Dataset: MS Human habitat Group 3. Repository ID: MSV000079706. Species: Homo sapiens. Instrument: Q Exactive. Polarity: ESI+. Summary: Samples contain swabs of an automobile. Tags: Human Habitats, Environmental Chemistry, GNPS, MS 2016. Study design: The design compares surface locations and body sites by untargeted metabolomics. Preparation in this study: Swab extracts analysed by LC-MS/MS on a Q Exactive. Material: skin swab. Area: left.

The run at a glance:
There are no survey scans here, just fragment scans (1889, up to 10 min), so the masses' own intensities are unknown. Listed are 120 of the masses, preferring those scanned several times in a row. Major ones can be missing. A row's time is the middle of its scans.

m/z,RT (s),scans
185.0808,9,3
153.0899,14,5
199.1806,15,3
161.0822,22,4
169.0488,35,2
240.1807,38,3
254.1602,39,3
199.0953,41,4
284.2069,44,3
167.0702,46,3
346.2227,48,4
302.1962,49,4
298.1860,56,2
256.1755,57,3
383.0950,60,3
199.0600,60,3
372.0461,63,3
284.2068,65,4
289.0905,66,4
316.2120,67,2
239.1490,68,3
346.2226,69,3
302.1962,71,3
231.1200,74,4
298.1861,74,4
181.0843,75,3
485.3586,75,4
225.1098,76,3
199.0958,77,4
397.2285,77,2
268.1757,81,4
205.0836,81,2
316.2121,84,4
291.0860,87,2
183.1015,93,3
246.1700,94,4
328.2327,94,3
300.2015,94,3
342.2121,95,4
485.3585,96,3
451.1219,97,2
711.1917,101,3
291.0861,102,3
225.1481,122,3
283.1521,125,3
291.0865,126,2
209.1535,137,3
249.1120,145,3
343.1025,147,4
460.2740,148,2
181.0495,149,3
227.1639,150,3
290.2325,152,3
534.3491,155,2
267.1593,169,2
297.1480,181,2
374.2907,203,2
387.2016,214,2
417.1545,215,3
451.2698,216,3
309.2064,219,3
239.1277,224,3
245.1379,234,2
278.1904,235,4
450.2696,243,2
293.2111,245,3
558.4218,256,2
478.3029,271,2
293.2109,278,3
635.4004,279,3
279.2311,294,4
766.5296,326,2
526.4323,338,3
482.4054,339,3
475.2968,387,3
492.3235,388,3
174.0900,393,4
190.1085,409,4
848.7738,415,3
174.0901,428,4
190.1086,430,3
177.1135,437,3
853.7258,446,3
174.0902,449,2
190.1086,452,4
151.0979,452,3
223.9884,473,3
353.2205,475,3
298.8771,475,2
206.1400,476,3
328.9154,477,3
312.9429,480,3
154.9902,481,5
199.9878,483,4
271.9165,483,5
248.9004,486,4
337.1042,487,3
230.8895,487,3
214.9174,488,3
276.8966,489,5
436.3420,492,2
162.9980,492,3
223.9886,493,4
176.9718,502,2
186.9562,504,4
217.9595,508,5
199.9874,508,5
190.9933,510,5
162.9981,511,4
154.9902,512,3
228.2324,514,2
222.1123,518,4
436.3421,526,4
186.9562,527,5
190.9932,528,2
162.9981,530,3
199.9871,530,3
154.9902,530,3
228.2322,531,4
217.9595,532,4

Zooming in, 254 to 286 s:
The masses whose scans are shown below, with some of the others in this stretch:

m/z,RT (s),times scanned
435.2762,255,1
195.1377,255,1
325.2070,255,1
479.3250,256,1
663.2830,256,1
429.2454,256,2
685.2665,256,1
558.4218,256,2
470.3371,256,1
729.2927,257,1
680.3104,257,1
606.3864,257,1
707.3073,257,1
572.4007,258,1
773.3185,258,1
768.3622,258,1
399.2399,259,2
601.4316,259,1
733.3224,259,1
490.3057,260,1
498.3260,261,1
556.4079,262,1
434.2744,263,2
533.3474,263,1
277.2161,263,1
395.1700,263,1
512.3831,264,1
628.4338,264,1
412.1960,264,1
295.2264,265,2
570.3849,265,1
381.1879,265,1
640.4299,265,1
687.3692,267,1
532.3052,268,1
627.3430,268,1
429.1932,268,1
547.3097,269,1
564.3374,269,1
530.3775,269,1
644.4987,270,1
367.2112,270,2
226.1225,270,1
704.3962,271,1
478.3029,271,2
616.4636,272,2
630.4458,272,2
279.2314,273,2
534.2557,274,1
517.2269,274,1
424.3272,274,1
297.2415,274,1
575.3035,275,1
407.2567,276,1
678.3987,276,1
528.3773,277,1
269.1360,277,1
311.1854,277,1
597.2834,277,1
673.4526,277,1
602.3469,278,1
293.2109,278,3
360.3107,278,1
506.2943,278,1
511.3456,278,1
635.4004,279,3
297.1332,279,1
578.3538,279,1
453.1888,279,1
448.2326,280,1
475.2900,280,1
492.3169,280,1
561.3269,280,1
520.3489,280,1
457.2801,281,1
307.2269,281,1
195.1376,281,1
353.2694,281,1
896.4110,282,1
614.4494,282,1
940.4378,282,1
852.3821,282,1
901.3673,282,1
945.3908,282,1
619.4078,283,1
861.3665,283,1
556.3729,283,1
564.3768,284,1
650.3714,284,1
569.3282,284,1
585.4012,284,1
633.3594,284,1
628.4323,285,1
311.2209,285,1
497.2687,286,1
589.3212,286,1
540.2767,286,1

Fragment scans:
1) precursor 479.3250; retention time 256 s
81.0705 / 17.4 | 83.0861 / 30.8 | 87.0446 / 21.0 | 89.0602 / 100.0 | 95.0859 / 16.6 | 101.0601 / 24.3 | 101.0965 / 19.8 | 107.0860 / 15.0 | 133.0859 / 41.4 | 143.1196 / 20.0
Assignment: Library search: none. No formula scored well. Fragments with one fitting formula: 101.0965 C6H13O+, 101.0601 C5H9O2+, 89.0602 C4H9O2+, 87.0446 C4H7O2+, 83.0861 C6H11+.

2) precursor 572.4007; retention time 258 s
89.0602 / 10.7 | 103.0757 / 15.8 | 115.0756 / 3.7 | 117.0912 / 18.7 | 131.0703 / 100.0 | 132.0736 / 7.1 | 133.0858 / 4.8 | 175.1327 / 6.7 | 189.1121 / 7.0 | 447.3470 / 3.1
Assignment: Fragments: 131.0703 C6H11O3+, 117.0912 C6H13O2+, 103.0757 C5H11O2+, 89.0602 C4H9O2+. Ion C27H58NO11+, likely [M+NH4]+ of C27H54O11; structure open. (p = 0.97). Class: Organooxygen compounds.
Candidates for C27H54O11 [M+NH4]+, with the chance of each: CC(O)COC(C)COC(C)COC(C)COC(C)COC(C)COC(C)COC(C)COC(C)C(=O)O (in silico) (0.21) | CC(O)COC(C)COC(C)COC(C)C(=O)OC(C)COC(C)COC(C)COC(C)COC(C)CO (0.06) | CC(O)COC(C)COC(C)COC(C)COC(C)COC(C)COC(C)COC(C)COCCC(=O)O (0.04) | not listed (0.69)

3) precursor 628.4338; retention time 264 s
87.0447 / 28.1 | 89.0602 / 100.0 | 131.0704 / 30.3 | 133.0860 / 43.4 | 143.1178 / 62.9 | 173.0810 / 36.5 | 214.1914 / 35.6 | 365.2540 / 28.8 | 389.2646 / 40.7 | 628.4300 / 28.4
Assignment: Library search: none. No formula scored well. Fragments with one fitting formula: 131.0704 C6H11O3+, 89.0602 C4H9O2+, 87.0447 C4H7O2+.

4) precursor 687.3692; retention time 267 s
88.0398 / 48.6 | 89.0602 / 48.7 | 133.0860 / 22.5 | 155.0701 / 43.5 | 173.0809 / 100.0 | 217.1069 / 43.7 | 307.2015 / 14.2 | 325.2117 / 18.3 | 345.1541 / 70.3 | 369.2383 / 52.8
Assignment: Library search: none. Candidate ion formulas, none certain: C33H55N2O13+, score 0.11. Fragments with one fitting formula: 89.0602 C4H9O2+, 88.0398 C3H6NO2+.

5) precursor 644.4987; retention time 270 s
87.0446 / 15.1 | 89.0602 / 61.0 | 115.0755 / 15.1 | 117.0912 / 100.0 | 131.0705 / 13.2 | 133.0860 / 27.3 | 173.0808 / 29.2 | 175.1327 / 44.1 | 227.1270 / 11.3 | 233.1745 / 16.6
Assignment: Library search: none. No formula scored well. Fragments with one fitting formula: 131.0705 C6H11O3+, 117.0912 C6H13O2+, 115.0755 C6H11O2+, 89.0602 C4H9O2+, 87.0446 C4H7O2+.

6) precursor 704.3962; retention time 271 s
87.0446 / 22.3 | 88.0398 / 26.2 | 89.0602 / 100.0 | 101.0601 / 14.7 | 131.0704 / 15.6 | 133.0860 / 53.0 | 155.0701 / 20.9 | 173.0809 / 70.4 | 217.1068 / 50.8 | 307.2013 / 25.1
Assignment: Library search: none. No formula scored well. Fragments with one fitting formula: 131.0704 C6H11O3+, 101.0601 C5H9O2+, 89.0602 C4H9O2+, 88.0398 C3H6NO2+, 87.0446 C4H7O2+.

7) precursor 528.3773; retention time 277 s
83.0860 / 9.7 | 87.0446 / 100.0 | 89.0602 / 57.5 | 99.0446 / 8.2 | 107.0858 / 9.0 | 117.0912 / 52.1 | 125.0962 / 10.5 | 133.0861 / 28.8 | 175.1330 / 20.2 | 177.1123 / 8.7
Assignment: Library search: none. No formula scored well. Fragments with one fitting formula: 125.0962 C8H13O+, 117.0912 C6H13O2+, 89.0602 C4H9O2+, 87.0446 C4H7O2+, 83.0860 C6H11+.

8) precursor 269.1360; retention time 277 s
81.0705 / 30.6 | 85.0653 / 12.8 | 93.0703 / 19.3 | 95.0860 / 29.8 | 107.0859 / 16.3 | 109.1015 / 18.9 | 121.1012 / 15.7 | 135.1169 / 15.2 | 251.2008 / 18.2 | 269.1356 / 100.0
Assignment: Fragments: 121.1012 C9H13+, 109.1015 C8H13+, 107.0859 C8H11+, 95.0860 C7H11+, 93.0703 C7H9+, 81.0705 C6H9+. Ion formula probably C12H22NaO5+. (p = 0.56)

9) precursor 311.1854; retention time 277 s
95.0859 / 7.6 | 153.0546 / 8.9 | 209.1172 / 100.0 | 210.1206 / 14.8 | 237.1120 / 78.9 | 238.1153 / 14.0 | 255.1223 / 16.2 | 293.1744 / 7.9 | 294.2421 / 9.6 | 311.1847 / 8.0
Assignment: Peaks explained: 255.1223 C13H19O5+, 237.1120 C13H17O4+, 209.1172 C12H17O3+, 153.0546 C8H9O3+. Ion C17H27O5+, likely [M+H]+ of C17H26O5; structure open. (p = 0.89)

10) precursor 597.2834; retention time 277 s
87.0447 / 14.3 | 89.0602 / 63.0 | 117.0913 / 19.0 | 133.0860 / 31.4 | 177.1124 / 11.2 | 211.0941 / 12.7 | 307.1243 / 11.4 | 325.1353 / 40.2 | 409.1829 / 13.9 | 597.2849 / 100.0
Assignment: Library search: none. No formula scored well. Fragments with one fitting formula: 117.0913 C6H13O2+, 89.0602 C4H9O2+, 87.0447 C4H7O2+.

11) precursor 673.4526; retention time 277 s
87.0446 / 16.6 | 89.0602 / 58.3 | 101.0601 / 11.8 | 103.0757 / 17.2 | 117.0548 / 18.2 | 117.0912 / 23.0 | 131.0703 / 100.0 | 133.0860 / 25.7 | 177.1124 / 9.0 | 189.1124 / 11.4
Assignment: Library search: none. Candidate ion formulas, none certain: C36H65O11+, score 0.72. Top candidate: [M+H]+ of C36H64O11. If C36H65O11+: fragments: 131.0703 C6H11O3+, 117.0912 C6H13O2+, 117.0548 C5H9O3+, 89.0602 C4H9O2+.

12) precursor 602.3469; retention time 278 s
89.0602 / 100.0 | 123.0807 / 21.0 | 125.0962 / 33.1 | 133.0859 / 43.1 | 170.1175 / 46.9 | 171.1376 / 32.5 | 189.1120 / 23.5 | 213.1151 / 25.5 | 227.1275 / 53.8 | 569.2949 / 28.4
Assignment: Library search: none. Candidate ion formulas, none certain: C30H53NO9P+, score 0.10. Fragments with one fitting formula: 125.0962 C8H13O+, 123.0807 C8H11O+, 89.0602 C4H9O2+.

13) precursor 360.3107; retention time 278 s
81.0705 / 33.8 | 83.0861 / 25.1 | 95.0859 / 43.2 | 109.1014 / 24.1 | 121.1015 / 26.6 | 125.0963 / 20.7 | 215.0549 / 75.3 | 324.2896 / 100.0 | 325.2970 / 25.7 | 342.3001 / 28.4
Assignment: Assigned product ions: 342.3001 C20H40NO3+, 324.2896 C20H38NO2+, 95.0859 C7H11+, 81.0705 C6H9+. Ion formula probably C20H42NO4+. (p = 0.82)

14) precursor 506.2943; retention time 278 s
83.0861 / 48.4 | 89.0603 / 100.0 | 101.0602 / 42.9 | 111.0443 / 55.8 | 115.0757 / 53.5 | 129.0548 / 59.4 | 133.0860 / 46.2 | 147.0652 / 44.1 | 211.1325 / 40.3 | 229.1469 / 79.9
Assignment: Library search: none. Candidate ion formulas, none certain: C24H44NO10+, score 0.39. Fragments with one fitting formula: 129.0548 C6H9O3+, 115.0757 C6H11O2+, 111.0443 C6H7O2+, 89.0603 C4H9O2+, 83.0861 C6H11+.

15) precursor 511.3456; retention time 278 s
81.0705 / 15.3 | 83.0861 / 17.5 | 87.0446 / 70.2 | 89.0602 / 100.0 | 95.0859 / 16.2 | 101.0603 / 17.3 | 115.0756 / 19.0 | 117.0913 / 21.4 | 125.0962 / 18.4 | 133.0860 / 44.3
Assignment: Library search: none. Candidate ion formulas, none certain: C25H51O10+, score 0.09. Fragments with one fitting formula: 125.0962 C8H13O+, 117.0913 C6H13O2+, 115.0756 C6H11O2+, 89.0602 C4H9O2+, 87.0446 C4H7O2+.

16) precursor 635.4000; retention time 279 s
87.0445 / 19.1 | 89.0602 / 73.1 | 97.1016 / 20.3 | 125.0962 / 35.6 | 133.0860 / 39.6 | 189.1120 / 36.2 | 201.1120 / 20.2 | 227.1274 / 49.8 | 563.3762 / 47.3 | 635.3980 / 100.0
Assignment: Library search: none. No formula scored well. Fragments with one fitting formula: 125.0962 C8H13O+, 97.1016 C7H13+, 89.0602 C4H9O2+, 87.0445 C4H7O2+.

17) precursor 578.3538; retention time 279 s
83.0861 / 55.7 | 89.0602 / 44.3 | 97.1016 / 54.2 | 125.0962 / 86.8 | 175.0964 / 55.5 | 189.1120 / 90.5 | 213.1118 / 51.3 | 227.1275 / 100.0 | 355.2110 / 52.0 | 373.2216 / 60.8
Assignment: Peaks explained: 227.1275 C12H19O4+, 189.1120 C9H17O4+. Ion formula probably C28H52NO11+.

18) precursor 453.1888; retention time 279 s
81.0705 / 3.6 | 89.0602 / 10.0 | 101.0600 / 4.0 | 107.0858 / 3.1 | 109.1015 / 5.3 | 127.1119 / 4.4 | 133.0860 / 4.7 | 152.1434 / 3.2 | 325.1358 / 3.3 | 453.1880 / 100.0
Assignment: Ion formula probably C24H30NaO7+. This ion alone may not settle the call. (p = 0.69)

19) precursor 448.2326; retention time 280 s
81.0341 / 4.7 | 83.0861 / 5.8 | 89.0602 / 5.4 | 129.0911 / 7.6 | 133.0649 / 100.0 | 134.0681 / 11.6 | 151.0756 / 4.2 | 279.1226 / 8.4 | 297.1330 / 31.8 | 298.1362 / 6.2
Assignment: Fragments: 297.1330 C15H21O6+, 133.0649 C9H9O+. Ion C24H34NO7+, likely [M+NH4]+ of C24H30O7; structure open. (p = 0.89) Class: Benzene and substituted derivatives.

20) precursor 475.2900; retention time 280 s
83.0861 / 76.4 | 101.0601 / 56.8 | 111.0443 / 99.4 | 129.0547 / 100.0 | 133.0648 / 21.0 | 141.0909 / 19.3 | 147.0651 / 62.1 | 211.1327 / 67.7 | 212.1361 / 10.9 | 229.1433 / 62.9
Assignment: Ion C24H43O9+, likely [M+H]+ of C24H42O9; structure open. (p = 0.94).
Candidates for C24H42O9 [M+H]+, with the chance of each: O=C(O)CCCCC(=O)OCCCCCCOC(=O)CCCCC(=O)OCCCCCCO (in silico) (0.12) | not listed (0.88)

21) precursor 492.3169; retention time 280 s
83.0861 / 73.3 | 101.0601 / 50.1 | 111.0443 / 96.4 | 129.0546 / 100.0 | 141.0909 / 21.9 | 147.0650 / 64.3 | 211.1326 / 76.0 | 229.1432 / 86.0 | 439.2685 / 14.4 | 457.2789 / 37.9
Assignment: Elutes with scan 20, and together they fit one molecule, C24H42O9, as [M+H]+ there and [M+NH4]+ here. That would make the ion C24H46NO9+.
Candidates for C24H42O9 [M+NH4]+, with the chance of each: O=C(O)CCCCC(=O)OCCCCCCOC(=O)CCCCC(=O)OCCCCCCO (in silico) (0.15) | not listed (0.85)

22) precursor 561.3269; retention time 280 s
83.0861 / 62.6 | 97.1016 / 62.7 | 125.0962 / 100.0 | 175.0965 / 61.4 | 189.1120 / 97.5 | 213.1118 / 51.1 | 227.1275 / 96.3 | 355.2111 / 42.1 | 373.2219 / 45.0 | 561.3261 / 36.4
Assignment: Ion formula probably C28H49O11+.

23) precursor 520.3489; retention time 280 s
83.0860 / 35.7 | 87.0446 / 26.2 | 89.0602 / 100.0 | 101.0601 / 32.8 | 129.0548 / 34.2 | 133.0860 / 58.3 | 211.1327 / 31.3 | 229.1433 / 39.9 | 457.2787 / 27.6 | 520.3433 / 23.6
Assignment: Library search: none. Candidate ion formulas, none certain: C26H50NO9+, score 0.47. Fragments with one fitting formula: 129.0548 C6H9O3+, 101.0601 C5H9O2+, 89.0602 C4H9O2+, 87.0446 C4H7O2+, 83.0860 C6H11+.

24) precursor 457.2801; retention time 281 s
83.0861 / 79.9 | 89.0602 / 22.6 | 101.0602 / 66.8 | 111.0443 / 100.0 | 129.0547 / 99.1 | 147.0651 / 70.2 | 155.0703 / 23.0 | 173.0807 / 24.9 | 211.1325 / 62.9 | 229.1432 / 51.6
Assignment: Appears at about the same time as scan 20, and together they fit one molecule, C24H42O9, as [M+H]+ there and [M+H-H2O]+ here. So this ion is probably C24H41O8+.

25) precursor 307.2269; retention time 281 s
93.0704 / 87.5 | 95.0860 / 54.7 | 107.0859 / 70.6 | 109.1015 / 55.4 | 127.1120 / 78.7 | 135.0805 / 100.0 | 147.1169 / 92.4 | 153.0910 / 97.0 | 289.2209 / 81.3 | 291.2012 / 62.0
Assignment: Assigned ions: 153.0910 C9H13O2+, 147.1169 C11H15+, 135.0805 C9H11O+, 127.1120 C8H15O+, 107.0859 C8H11+, 93.0704 C7H9+. Ion C19H31O3+, likely [M+H]+ of C19H30O3; structure open. (p = 0.79)

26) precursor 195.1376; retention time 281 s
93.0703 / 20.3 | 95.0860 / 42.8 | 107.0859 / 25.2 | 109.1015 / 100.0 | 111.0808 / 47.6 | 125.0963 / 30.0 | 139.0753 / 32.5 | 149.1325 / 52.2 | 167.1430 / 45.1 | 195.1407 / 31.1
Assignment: Fragment formulas: 149.1325 C11H17+, 109.1015 C8H13+. Ion C12H19O2+, likely [M+H]+ of C12H18O2; structure open. (p = 0.88)

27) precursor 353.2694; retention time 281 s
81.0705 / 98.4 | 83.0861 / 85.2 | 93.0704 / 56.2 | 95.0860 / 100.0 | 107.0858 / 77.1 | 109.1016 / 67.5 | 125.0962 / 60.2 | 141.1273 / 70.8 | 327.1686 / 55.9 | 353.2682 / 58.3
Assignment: Assigned ions: 95.0860 C7H11+, 83.0861 C6H11+, 81.0705 C6H9+. Tentatively the lipid MG 18:2;O (C21H38O5, [M+H-H2O]+). (p = 0.52)

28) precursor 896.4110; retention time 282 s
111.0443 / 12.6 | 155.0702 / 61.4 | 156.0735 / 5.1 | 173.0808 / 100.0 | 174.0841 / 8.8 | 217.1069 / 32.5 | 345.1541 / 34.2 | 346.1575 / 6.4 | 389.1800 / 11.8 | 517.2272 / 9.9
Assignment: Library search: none. No formula scored well. Fragments with one fitting formula: 111.0443 C6H7O2+.

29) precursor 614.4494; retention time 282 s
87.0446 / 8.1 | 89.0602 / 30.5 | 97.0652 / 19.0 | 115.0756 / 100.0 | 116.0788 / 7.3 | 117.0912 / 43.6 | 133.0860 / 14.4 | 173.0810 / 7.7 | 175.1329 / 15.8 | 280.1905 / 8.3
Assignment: Ion C30H64NO11+, likely [M+NH4]+ of C30H60O11; structure open. This scan alone may not settle the call. (p = 0.77).
Candidates for C30H60O11 [M+NH4]+, with the chance of each: CC(O)COC(C)COC(C)COC(C)COC(C)COC(C)COC(C)COC(C)COC(C)COCC1CO1 (in silico) (0.10) | not listed (0.90)

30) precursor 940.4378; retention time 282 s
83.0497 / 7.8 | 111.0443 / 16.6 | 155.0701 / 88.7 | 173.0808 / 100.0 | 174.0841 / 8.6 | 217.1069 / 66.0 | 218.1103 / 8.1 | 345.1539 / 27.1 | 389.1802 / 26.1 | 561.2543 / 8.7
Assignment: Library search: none. No formula scored well. Fragments with one fitting formula: 111.0443 C6H7O2+, 83.0497 C5H7O+.

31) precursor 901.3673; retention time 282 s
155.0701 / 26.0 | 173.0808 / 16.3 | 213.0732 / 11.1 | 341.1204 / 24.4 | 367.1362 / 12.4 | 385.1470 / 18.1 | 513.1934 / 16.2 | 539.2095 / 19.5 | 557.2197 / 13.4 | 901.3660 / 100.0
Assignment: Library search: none. No formula scored well.

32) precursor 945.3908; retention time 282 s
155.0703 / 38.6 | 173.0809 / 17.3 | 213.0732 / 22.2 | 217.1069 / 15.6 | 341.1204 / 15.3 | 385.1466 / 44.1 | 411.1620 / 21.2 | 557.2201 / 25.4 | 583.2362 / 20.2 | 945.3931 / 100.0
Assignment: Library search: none. No formula scored well. Fragments with one fitting formula: 155.0703 C8H11O3+.

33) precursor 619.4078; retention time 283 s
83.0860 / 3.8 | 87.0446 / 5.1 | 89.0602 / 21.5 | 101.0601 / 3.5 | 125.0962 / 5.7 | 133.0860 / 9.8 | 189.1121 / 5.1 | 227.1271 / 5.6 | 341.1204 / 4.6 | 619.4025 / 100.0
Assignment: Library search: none. No formula scored well. Fragments with one fitting formula: 125.0962 C8H13O+, 101.0601 C5H9O2+, 89.0602 C4H9O2+, 87.0446 C4H7O2+, 83.0860 C6H11+.

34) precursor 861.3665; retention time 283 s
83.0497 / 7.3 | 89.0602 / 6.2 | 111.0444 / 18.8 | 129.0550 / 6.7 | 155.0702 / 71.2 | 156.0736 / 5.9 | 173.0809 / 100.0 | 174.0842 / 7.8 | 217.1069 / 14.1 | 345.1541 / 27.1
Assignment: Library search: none. No formula scored well. Fragments with one fitting formula: 129.0550 C6H9O3+, 111.0444 C6H7O2+, 89.0602 C4H9O2+, 83.0497 C5H7O+.

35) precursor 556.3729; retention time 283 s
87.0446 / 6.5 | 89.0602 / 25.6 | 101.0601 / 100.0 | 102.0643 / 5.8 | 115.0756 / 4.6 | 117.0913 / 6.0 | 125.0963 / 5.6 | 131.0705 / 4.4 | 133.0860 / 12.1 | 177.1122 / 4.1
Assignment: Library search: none. No formula scored well. Fragments with one fitting formula: 125.0963 C8H13O+, 117.0913 C6H13O2+, 101.0601 C5H9O2+, 89.0602 C4H9O2+, 87.0446 C4H7O2+.

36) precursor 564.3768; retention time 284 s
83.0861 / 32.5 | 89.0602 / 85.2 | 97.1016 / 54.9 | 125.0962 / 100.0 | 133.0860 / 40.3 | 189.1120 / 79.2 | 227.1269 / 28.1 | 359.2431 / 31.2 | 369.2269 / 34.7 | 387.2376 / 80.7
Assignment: Ion formula probably C28H54NO10+. This scan alone may not settle the call. (p = 0.78)

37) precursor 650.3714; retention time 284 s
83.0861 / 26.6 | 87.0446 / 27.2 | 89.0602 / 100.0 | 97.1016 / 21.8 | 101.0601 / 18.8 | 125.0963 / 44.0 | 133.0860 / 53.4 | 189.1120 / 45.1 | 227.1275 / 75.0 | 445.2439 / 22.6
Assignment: Ion formula probably C31H56NO13+. This scan alone may not settle the call. (p = 0.57)

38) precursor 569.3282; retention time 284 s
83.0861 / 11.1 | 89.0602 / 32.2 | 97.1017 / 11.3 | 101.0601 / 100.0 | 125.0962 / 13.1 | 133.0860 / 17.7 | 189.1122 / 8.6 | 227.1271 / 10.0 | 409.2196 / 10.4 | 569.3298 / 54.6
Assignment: Ion C28H50NaO10+, likely [M+Na]+ of C28H50O10; structure open. This ion alone may not settle the call. (p = 0.72)

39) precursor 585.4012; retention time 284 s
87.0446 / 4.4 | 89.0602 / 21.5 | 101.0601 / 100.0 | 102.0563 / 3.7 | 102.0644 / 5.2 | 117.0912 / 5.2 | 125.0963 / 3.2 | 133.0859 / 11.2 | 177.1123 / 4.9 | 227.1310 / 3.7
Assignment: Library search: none. Candidate ion formulas, none certain: C32H57O9+, score 0.14. Fragments with one fitting formula: 117.0912 C6H13O2+, 101.0601 C5H9O2+, 89.0602 C4H9O2+.

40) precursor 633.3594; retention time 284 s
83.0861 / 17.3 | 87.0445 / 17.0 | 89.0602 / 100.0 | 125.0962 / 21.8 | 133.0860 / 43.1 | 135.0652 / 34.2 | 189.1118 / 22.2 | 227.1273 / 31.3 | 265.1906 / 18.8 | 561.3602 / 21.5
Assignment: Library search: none. Candidate ion formulas, none certain: C30H53N2O12+, score 0.16. Fragments with one fitting formula: 125.0962 C8H13O+, 89.0602 C4H9O2+, 87.0445 C4H7O2+, 83.0861 C6H11+.

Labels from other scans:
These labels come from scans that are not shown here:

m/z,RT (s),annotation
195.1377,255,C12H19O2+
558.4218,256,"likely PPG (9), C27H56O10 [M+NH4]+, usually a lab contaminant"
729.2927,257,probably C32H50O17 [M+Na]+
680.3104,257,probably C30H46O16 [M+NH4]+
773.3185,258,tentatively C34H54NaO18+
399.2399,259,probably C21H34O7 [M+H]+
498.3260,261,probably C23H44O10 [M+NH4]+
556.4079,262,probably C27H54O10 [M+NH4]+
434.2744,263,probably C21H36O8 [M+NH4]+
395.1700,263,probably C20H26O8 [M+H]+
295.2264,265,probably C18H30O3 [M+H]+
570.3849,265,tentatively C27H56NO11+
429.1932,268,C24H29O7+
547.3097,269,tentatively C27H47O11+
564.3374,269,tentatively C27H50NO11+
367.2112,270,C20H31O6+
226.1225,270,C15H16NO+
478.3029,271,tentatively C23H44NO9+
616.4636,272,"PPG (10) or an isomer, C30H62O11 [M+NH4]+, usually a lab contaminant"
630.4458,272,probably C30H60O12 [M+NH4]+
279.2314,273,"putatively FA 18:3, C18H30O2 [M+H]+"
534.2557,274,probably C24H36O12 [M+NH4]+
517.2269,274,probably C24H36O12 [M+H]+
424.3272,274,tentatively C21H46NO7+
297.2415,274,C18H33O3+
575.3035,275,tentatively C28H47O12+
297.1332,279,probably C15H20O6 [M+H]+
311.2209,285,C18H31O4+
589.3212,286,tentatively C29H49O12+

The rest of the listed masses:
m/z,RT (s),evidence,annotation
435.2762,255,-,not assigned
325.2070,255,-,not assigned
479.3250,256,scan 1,not assigned
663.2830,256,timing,probably [M+H]+ of the molecule that gives 680.3104 (C30H46O16)
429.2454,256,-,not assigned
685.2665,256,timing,probably [M+Na]+ of the molecule that gives 680.3104 (C30H46O16)
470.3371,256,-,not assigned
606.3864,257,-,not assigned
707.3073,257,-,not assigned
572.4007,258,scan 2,probably C27H54O11 [M+NH4]+
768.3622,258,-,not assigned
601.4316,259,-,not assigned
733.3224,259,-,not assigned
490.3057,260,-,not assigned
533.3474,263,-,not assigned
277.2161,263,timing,probably [M+H-H2O]+ of the molecule that gives 295.2264 (C18H30O3)
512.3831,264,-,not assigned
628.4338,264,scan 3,not assigned
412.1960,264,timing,probably [M+NH4]+ of the molecule that gives 395.1700 (C20H26O8)
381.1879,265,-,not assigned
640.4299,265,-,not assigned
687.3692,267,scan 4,not assigned
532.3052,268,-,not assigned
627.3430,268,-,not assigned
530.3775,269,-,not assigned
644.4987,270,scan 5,not assigned
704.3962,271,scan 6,not assigned
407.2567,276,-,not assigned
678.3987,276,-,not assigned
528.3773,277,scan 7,not assigned
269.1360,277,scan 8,tentatively C12H22NaO5+
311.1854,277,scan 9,probably C17H26O5 [M+H]+
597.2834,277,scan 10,not assigned
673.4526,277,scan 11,not assigned
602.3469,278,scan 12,not assigned
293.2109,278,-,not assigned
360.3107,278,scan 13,tentatively C20H42NO4+
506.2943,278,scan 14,not assigned
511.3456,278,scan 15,not assigned
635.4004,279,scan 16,not assigned
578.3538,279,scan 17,tentatively C28H52NO11+
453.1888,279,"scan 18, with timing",probably [M+Na]+ of the molecule that gives 448.2326 (C24H30O7)
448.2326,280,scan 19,probably C24H30O7 [M+NH4]+
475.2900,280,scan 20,probably C24H42O9 [M+H]+
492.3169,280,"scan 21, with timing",probably [M+NH4]+ of the molecule that gives 475.2900 (C24H42O9)
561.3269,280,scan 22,tentatively C28H49O11+
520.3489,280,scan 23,not assigned
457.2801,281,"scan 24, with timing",probably [M+H-H2O]+ of the molecule that gives 475.2900 (C24H42O9)
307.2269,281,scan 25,probably C19H30O3 [M+H]+
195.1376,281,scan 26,probably C12H18O2 [M+H]+
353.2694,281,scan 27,"tentatively MG 18:2;O, C21H38O5 [M+H-H2O]+"
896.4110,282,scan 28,not assigned
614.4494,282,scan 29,probably C30H60O11 [M+NH4]+
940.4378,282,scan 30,not assigned
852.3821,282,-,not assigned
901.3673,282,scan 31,not assigned
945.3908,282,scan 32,not assigned
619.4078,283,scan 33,not assigned
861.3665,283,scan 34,not assigned
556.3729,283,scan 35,not assigned
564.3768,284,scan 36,tentatively C28H54NO10+
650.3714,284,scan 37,tentatively C31H56NO13+
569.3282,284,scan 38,probably C28H50O10 [M+Na]+
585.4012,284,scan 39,not assigned
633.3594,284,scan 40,not assigned
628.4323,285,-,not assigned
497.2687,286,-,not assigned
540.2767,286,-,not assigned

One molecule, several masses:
- At 257 s, 3 masses probably come from one molecule, C30H46O16: 680.3104 [M+NH4]+, 663.2830 [M+H]+ and 685.2665 [M+Na]+.
- At 263 s, 2 masses probably come from one molecule, C20H26O8: 395.1700 [M+H]+ and 412.1960 [M+NH4]+.
- At 265 s, 2 masses probably come from one molecule, C18H30O3: 295.2264 [M+H]+ and 277.2161 [M+H-H2O]+.
- At 280 s, 2 masses probably come from one molecule, C24H30O7: 448.2326 [M+NH4]+ and 453.1888 [M+Na]+.
- At 280 s, 3 masses probably come from one molecule, C24H42O9: 475.2900 [M+H]+, 492.3169 [M+NH4]+ and 457.2801 [M+H-H2O]+.